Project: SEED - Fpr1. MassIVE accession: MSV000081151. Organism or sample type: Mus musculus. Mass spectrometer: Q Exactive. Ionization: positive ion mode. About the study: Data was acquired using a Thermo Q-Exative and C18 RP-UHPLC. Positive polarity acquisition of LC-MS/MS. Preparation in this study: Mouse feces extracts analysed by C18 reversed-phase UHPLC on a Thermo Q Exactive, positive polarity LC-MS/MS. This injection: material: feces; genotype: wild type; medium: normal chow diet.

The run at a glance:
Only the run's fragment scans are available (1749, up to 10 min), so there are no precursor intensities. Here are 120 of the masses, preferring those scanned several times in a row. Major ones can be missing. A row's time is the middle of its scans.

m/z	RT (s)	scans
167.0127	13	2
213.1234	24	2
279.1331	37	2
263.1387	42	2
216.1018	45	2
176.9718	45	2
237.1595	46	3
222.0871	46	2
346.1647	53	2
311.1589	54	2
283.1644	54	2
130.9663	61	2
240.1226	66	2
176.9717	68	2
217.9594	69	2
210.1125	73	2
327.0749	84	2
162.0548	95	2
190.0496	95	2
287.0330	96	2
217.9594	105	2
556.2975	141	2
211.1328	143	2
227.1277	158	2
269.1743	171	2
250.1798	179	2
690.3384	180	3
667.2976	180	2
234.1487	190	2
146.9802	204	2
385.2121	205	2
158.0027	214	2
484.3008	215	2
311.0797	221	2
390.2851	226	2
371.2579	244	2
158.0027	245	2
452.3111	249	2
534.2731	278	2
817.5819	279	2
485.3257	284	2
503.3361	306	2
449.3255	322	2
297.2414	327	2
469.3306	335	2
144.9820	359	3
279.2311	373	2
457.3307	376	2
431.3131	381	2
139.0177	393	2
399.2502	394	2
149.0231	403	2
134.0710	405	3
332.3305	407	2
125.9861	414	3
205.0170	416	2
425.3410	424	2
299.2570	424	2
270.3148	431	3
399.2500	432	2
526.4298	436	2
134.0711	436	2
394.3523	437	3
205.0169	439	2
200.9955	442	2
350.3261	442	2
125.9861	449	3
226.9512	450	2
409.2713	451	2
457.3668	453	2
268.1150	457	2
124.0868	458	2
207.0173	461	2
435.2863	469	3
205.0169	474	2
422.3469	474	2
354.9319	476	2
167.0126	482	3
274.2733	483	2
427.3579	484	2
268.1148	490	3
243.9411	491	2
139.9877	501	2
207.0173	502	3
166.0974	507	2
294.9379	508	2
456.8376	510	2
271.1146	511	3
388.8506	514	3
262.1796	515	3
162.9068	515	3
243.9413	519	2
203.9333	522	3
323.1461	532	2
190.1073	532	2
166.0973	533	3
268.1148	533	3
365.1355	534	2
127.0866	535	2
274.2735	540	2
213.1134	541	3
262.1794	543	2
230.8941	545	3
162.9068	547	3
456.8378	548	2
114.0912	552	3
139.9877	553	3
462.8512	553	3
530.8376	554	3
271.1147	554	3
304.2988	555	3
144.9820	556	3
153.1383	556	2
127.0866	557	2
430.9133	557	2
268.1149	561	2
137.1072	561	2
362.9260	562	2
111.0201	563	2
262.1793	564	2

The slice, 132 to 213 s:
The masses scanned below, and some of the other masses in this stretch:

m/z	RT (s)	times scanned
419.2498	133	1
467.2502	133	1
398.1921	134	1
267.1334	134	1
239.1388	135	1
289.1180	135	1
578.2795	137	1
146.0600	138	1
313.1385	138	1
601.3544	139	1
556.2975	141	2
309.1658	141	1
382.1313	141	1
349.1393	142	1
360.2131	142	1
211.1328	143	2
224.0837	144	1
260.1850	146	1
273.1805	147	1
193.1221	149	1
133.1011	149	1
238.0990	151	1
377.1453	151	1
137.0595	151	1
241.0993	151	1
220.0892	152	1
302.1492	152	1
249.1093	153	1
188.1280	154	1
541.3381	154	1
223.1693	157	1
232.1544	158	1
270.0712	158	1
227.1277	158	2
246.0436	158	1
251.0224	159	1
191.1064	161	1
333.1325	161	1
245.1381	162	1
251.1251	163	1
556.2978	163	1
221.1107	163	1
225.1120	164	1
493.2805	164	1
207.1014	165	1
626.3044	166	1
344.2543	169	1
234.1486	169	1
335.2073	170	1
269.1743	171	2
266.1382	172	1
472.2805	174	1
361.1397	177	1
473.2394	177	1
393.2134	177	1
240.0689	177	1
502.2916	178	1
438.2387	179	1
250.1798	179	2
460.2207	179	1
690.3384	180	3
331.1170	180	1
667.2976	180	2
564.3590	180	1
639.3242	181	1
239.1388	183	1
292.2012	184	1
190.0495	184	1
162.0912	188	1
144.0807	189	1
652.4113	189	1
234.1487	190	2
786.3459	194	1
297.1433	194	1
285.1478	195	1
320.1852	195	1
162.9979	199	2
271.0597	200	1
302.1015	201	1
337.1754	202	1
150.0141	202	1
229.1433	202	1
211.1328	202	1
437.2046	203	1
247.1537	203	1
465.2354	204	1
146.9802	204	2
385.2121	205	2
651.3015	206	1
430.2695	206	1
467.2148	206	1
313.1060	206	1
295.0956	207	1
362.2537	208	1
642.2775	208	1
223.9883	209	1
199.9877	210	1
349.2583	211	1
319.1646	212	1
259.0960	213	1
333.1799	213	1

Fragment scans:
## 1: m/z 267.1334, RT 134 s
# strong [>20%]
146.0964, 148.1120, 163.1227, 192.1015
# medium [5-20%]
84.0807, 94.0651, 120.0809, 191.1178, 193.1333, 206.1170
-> Precursor loses C2H5NO2 to 192.1015. Best ion formula, uncertain: C13H19N2O4+. Confidence 0.66.

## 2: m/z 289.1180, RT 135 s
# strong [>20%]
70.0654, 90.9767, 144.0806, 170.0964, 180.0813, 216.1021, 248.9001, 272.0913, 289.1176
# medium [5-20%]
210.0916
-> Precursor loses NH3 to 272.0913. C15H17N2O4+; most likely C15H16N2O4 as [M+H]+. No structure assigned. This scan alone may not settle the call. Confidence 0.83.
Candidates for C15H16N2O4 [M+H]+, with the chance of each: 39% O=C(O)CCC1NC(C(=O)O)Cc2c1[nH]c1ccccc21; 61% other

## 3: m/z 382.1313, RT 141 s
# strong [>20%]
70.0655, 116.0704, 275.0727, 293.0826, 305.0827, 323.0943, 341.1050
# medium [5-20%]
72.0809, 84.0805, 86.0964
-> By mass alone: 116.0704 C5H10NO2+, 86.0964 C5H12N+, 84.0805 C5H10N+, 72.0809 C4H10N+, 70.0655 C4H8N+. Commonly read as 86.0964 (leucine or isoleucine immonium), 84.0805 (lysine or pipecolate immonium), 70.0655 (proline immonium), though other structures fit. Formula: undetermined. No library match.

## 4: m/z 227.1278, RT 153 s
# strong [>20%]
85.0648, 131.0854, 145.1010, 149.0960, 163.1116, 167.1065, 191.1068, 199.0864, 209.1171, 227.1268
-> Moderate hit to 12-hydroxyjasmonic acid, O=C(O)CC1CCC(=O)C1CC=CCCO; C12H18O4 as [M+H]+. The formula is firmer than the structure. Compound class: Lipids and lipid-like molecules / Fatty Acyls.

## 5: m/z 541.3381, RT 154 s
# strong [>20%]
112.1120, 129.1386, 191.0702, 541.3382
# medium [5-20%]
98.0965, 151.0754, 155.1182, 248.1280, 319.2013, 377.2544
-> C30H45N4O5+; most likely C30H44N4O5 as [M+H]+. No structure assigned. Confidence 0.90.

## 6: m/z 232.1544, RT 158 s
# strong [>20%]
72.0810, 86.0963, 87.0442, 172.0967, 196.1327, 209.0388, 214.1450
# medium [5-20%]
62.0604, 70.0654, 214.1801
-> Precursor loses H2O to 214.1450, 2 H2O to 196.1327, C6H10O4 to 86.0963. By mass alone: 172.0967 C8H14NO3+, 87.0442 C4H7O2+, 86.0963 C5H12N+, 72.0810 C4H10N+, 62.0604 C2H8NO+. Commonly read as 86.0963 (leucine or isoleucine immonium), though other structures fit. Formula: undetermined. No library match.

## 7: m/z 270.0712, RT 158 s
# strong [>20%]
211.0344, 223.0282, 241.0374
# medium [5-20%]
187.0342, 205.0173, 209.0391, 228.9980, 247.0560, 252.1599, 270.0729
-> Probably not a sample metabolite as such: calcium adduct ion, CaC10H18N2O2S+. Confidence 0.50.

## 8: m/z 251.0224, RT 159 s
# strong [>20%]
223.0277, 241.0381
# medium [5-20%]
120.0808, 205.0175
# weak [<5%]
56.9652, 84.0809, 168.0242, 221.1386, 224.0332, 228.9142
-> Likely metal adduct ion. Confidence 0.85.

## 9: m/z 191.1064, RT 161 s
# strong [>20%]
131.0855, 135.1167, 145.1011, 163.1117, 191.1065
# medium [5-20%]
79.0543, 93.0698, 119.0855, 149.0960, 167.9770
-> Comes out with scan 4, and together they fit one molecule, C12H18O4, as [M+H]+ there and [M+H-2H2O]+ here. The ion is then C12H15O2+.

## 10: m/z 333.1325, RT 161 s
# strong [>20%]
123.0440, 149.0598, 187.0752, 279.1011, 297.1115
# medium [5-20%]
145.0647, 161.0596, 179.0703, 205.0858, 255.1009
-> Composition C18H21O6+; not identified further. Confidence 1.00.

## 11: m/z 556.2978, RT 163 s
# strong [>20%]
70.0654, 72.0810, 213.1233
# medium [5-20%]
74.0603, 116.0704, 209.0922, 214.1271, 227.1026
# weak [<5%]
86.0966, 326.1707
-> C25H42N5O9+; most likely C25H41N5O9 as [M+H]+. No structure assigned. Confidence 0.99. Class: Polypeptides.
Candidates for C25H41N5O9 [M+H]+, with the chance of each: 20% CC(=O)NC(C(=O)NC(C(=O)NC(C(=O)N1CCCC1C(=O)N1CCCC1C(=O)O)C(C)C)C(C)O)C(C)O (in silico); 80% other

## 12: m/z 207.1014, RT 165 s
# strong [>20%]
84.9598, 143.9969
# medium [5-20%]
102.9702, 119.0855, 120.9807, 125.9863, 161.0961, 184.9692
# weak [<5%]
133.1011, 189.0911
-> Probably not a sample metabolite as such: calcium adduct ion, CaC6H19N2O3+. Confidence 0.75.

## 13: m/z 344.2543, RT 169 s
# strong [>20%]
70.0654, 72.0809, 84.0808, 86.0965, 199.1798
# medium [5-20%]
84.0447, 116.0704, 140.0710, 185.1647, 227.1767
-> C17H34N3O4+; most likely C17H33N3O4 as [M+H]+. No structure assigned. Confidence 0.95.

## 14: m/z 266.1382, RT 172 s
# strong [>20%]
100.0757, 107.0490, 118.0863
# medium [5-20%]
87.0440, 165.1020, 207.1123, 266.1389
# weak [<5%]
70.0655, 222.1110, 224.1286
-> Composition C14H20NO4+; not identified further. Confidence 1.00.

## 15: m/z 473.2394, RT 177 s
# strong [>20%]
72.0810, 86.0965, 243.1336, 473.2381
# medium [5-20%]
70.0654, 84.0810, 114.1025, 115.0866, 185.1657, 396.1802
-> C24H33N4O6+; most likely C24H32N4O6 as [M+H]+. No structure assigned. This scan alone may not settle the call. Confidence 0.76.

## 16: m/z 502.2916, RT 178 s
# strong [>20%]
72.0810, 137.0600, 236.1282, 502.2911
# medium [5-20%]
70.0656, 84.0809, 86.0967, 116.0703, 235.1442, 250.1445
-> C27H40N3O6+; most likely C27H39N3O6 as [M+H]+. No structure assigned. Confidence 0.96. Class: Phenols.
Candidates for C27H39N3O6 [M+H]+, with the chance of each: 16% COc1cc(CCC(=O)NCCCCNCCCNC(=O)CCc2ccc(O)c(OC)c2)ccc1O (in silico); 3% COc1ccc(CCC(=O)NCCCCNCCCNC(=O)CCc2ccc(OC)c(O)c2)cc1O (in silico); 81% other

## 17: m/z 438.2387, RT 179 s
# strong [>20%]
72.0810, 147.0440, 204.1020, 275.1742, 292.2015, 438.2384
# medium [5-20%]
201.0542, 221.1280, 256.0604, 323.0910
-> Formula C25H31N3O4, ion [M+H]+. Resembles Dicoumaroyl Spermidine (O=C(C=Cc1ccc(O)cc1)NCCCCNCCCNC(=O)C=Cc1ccc(O)cc1) but not peak for peak; possibly an isomer. Belongs to Benzene and substituted derivatives.

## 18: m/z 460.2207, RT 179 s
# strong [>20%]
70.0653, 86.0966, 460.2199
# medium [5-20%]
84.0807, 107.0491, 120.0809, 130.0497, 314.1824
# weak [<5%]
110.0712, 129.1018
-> Comes out with scan 17, and the two masses fit one molecule, C25H31N3O4, as [M+H]+ there and [M+Na]+ here. [M+Na]+ of C25H31N3O4; a weak lead is Dicoumaroyl Spermidine, O=C(C=Cc1ccc(O)cc1)NCCCCNCCCNC(=O)C=Cc1ccc(O)cc1 or something close to it. This ion alone may not settle the call. Confidence 0.59.

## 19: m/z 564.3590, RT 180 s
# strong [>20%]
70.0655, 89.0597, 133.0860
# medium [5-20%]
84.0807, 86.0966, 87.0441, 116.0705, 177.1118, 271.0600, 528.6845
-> Composition C24H54NO13+; not identified further. Confidence 1.00. Class: Organooxygen compounds.

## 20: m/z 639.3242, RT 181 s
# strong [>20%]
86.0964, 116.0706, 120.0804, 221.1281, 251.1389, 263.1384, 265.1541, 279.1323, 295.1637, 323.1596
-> C30H47N4O11+; most likely C30H46N4O11 as [M+H]+. No structure assigned. Confidence 0.96. Class: Carboxylic acids and derivatives.
Candidates for C30H46N4O11 [M+H]+, with the chance of each: 18% CC(C)CC(NC(=O)C(NCC(=O)C(O)C(O)C(O)CO)C(C)O)C(=O)NC(Cc1ccccc1)C(=O)N1CCCC1C(=O)O (in silico); 82% other

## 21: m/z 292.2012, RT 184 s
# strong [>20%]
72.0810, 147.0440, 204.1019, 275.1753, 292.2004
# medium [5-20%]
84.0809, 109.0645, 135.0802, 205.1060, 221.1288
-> Composition C16H26N3O2+; not identified further. Confidence 0.99.

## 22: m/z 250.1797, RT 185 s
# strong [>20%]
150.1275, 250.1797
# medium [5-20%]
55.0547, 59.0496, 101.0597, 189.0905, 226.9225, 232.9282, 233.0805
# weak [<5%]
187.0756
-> Composition C15H24NO2+; not identified further. Confidence 0.99.

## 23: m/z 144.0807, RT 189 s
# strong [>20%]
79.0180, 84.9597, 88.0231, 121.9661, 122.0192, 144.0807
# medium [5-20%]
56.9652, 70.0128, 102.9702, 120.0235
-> Composition C10H10N+; not identified further. This ion alone may not settle the call. Much of the strong signal is not assigned to this ion.

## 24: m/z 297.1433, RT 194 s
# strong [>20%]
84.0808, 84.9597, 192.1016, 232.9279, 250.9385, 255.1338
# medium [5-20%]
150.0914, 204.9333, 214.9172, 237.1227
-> Precursor loses C2H2O to 255.1338, C2H4O2 to 237.1227. By mass alone: 150.0914 C9H12NO+, 84.0808 C5H10N+. Commonly read as 84.0808 (lysine or pipecolate immonium), though other structures fit. Formula: undetermined. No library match.

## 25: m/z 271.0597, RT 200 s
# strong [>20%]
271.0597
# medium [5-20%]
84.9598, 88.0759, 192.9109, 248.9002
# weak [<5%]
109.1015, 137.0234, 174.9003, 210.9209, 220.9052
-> By mass alone: 88.0759 C4H10NO+. Formula: undetermined. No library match.

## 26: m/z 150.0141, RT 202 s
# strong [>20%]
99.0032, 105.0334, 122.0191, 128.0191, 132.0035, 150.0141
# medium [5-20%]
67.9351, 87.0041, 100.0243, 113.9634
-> Precursor loses H2O to 132.0035, CO to 122.0191. Formula: undetermined. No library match.

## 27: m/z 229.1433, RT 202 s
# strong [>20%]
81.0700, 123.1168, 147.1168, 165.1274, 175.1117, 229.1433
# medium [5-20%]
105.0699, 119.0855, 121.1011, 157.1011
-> FA 12:2;O2, C12H20O4, [M+H]+ (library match). Belongs to fatty acid.

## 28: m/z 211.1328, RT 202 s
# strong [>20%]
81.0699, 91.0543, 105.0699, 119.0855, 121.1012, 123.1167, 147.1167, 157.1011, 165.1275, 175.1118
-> Elutes with scan 27, and the two masses fit one molecule, C12H20O4, as [M+H]+ there and [M+H-H2O]+ here. Precursor loses 2 H2O to 175.1118, CH2O2 to 165.1275, 3 H2O to 157.1011, CH2O2 + H2O to 147.1167. Tentatively the lipid FA 12:2;O2 (C12H20O4, [M+H-H2O]+). Confidence 0.50.

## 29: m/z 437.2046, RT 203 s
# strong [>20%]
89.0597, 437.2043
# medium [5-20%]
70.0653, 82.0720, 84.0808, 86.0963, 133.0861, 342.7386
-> Best ion formula, uncertain: C23H30N2NaO5+. Confidence 0.50.

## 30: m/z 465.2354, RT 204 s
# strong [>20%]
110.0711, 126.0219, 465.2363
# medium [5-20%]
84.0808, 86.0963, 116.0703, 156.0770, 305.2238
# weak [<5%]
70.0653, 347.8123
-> By mass alone: 156.0770 C6H10N3O2+, 116.0703 C5H10NO2+, 110.0711 C5H8N3+, 86.0963 C5H12N+, 84.0808 C5H10N+. Commonly read as 110.0711 (histidine immonium), 86.0963 (leucine or isoleucine immonium), 84.0808 (lysine or pipecolate immonium), though other structures fit. Formula: undetermined. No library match.

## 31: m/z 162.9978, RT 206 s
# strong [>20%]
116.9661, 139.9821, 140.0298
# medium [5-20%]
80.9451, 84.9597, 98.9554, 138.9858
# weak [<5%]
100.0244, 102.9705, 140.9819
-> Likely inorganic or metal-containing ion. Confidence 0.80.

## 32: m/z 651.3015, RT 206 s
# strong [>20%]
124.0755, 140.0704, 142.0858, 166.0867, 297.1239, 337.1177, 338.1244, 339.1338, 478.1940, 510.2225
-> C34H43N4O9+; most likely C34H42N4O9 as [M+H]+. No structure assigned. Confidence 0.85.

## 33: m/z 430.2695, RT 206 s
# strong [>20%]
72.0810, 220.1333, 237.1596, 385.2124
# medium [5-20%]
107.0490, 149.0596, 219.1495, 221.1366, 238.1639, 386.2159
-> Precursor loses C2H7N to 385.2124. By mass alone: 107.0490 C7H7O+, 72.0810 C4H10N+. Candidate ion formulas, none certain: C24H36N3O4+ 0.57. Top candidate: [M+H]+ of C24H35N3O4. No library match.

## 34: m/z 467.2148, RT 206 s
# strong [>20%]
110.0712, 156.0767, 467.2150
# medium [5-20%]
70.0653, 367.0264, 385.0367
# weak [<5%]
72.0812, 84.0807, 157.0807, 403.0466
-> Composition C24H32N2NaO6+; not identified further. This ion alone may not settle the call.

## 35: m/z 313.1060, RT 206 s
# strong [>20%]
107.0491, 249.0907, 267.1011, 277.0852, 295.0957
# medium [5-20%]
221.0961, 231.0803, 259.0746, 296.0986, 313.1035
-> Precursor loses H2O to 295.0957, 2 H2O to 277.0852, CH2O2 to 267.1011, CH2O2 + H2O to 249.0907. C18H17O5+; most likely C18H16O5 as [M+H]+. No structure assigned. Confidence 0.86.

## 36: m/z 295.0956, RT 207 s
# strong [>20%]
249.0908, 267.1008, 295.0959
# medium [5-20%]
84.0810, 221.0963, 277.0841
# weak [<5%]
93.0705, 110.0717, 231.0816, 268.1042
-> Comes out with scan 35, and the two masses fit one molecule, C18H16O5, as [M+H]+ there and [M+H-H2O]+ here. Without that clue: Precursor loses CO to 267.1008, CH2O2 to 249.0908, C2H2O3 to 221.0963. By mass alone: 93.0705 C7H9+, 84.0810 C5H10N+. Formula: undetermined. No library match.

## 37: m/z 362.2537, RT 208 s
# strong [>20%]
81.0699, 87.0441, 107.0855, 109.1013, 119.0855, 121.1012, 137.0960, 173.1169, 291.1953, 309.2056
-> C18H36NO6+; most likely C18H32O6 as [M+NH4]+. No structure assigned. Confidence 0.95.
Candidates for C18H32O6 [M+NH4]+, with the chance of each: 13% delta14-10-PhytoF, CCC(O)C=CC1OC(C(O)CCCCCCCC(=O)O)CC1O; 9% delta14-9-PhytoF, CCC(O)C=CC(O)C1CC(O)C(CCCCCCCC(=O)O)O1; 4% delta10-13-PhytoF, CCC1OC(C(O)C=CC(O)CCCCCCCC(=O)O)CC1O; 4% FA 18:2+4O, CCC(O)C1CC(O)C(C=CC(O)CCCCCCCC(=O)O)O1; 70% other

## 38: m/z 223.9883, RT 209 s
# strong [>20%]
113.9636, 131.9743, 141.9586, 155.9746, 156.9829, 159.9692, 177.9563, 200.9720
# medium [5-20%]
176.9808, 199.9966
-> Likely inorganic or metal-containing ion. Confidence 0.80.

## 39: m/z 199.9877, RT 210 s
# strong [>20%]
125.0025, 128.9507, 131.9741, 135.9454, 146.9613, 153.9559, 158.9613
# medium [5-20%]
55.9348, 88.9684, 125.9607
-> Likely inorganic or metal-containing ion. Confidence 0.80.

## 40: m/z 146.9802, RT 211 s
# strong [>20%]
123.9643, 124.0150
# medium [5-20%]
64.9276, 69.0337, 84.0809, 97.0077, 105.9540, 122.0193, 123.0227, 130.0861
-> Formula: undetermined. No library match.

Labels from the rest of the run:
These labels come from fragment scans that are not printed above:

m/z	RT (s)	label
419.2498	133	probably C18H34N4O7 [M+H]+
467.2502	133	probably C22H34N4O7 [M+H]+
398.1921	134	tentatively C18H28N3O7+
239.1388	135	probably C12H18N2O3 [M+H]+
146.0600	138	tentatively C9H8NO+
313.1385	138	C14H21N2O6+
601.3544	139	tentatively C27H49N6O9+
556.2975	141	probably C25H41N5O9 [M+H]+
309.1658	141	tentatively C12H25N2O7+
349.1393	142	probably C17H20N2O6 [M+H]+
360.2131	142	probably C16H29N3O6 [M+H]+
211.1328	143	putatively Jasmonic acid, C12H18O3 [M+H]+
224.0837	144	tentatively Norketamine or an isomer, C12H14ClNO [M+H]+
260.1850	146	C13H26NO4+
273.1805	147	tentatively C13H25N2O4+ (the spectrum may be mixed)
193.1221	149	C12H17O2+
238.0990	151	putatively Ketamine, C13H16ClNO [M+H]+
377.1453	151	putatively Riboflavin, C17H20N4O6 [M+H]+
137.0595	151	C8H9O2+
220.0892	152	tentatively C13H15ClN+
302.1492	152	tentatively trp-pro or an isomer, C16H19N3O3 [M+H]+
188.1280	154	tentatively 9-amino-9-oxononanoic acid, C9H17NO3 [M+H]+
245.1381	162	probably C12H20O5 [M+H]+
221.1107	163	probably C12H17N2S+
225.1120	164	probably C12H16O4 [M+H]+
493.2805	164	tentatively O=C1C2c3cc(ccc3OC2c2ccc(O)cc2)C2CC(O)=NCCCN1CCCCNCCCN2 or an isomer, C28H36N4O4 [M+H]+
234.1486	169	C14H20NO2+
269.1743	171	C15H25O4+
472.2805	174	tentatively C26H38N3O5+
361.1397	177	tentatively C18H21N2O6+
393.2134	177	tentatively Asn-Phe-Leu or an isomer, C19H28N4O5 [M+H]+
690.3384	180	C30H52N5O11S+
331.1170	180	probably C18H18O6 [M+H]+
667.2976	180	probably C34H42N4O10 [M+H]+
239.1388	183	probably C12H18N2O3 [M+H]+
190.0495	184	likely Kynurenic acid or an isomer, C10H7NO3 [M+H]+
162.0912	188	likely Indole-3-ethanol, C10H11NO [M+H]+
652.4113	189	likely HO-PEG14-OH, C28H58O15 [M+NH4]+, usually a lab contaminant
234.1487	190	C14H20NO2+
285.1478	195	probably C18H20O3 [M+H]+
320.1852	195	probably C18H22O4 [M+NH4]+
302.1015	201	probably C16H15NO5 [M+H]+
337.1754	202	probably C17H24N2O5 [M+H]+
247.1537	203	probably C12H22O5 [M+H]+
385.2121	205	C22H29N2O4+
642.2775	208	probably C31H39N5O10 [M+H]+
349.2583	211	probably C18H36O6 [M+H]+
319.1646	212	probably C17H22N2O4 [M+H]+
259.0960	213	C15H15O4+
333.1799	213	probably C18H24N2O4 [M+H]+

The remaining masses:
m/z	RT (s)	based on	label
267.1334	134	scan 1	tentatively C13H19N2O4+
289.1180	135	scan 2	probably C15H16N2O4 [M+H]+
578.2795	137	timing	probably [M+Na]+ of the molecule that gives 556.2975 (C25H41N5O9)
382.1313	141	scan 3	unknown
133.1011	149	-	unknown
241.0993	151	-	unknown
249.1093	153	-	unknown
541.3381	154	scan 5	probably C30H44N4O5 [M+H]+
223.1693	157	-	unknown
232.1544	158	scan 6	unknown
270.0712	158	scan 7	probably a calcium adduct ion
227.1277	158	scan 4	tentatively 12-hydroxyjasmonic acid or an isomer, C12H18O4 [M+H]+
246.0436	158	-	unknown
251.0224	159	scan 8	probably a metal adduct ion
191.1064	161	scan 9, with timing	probably [M+H-2H2O]+ of the molecule that gives 227.1277 (tentatively 12-hydroxyjasmonic acid or an isomer)
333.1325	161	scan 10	C18H21O6+
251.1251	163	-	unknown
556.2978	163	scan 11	probably C25H41N5O9 [M+H]+
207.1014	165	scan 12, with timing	probably [M+H-H2O]+ of the molecule that gives 225.1120 (C12H16O4)
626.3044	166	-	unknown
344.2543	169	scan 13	probably C17H33N3O4 [M+H]+
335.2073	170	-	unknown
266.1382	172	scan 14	C14H20NO4+
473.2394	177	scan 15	probably C24H32N4O6 [M+H]+
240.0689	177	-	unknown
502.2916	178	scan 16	probably C27H39N3O6 [M+H]+
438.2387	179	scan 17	tentatively Dicoumaroyl Spermidine or an isomer, C25H31N3O4 [M+H]+
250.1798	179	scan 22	C15H24NO2+
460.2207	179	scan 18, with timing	probably [M+Na]+ of the molecule that gives 438.2387 (tentatively Dicoumaroyl Spermidine or an isomer)
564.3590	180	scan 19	C24H54NO13+
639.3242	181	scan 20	probably C30H46N4O11 [M+H]+
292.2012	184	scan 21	C16H26N3O2+
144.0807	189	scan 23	probably C10H10N+ (the spectrum may be mixed)
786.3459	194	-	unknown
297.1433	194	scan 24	unknown
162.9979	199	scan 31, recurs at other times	probably an inorganic or metal-containing ion (perhaps background, or a peak's tail)
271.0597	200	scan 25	unknown
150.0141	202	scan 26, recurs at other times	unknown (perhaps background, or a peak's tail)
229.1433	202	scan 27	putatively FA 12:2;O2, C12H20O4 [M+H]+
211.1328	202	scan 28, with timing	probably [M+H-H2O]+ of the molecule that gives 229.1433 (putatively FA 12:2;O2)
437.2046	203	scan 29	tentatively C23H30N2NaO5+
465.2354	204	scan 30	unknown
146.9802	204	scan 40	unknown
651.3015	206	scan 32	probably C34H42N4O9 [M+H]+
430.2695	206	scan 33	unknown
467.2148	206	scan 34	probably C24H32N2NaO6+
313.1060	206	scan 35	probably C18H16O5 [M+H]+
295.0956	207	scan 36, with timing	probably [M+H-H2O]+ of the molecule that gives 313.1060 (C18H16O5)
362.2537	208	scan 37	probably C18H32O6 [M+NH4]+
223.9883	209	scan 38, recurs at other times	probably an inorganic or metal-containing ion (perhaps background, or a peak's tail)
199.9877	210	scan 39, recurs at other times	probably an inorganic or metal-containing ion (perhaps background, or a peak's tail)

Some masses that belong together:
- At 141 s, 2 masses probably come from one molecule, C25H41N5O9: 556.2975 [M+H]+ and 578.2795 [M+Na]+.
- At 158 s, 2 masses probably come from one molecule, tentatively 12-hydroxyjasmonic acid or an isomer (C12H18O4): 227.1277 [M+H]+ and 191.1064 [M+H-2H2O]+.
- At 164 s, 2 masses probably come from one molecule, C12H16O4: 225.1120 [M+H]+ and 207.1014 [M+H-H2O]+.
- At 179 s, 2 masses probably come from one molecule, tentatively Dicoumaroyl Spermidine or an isomer (C25H31N3O4): 438.2387 [M+H]+ and 460.2207 [M+Na]+.
- At 202 s, 2 masses probably come from one molecule, putatively FA 12:2;O2 (C12H20O4): 229.1433 [M+H]+ and 211.1328 [M+H-H2O]+.
- At 206 s, 2 masses probably come from one molecule, C18H16O5: 313.1060 [M+H]+ and 295.0956 [M+H-H2O]+.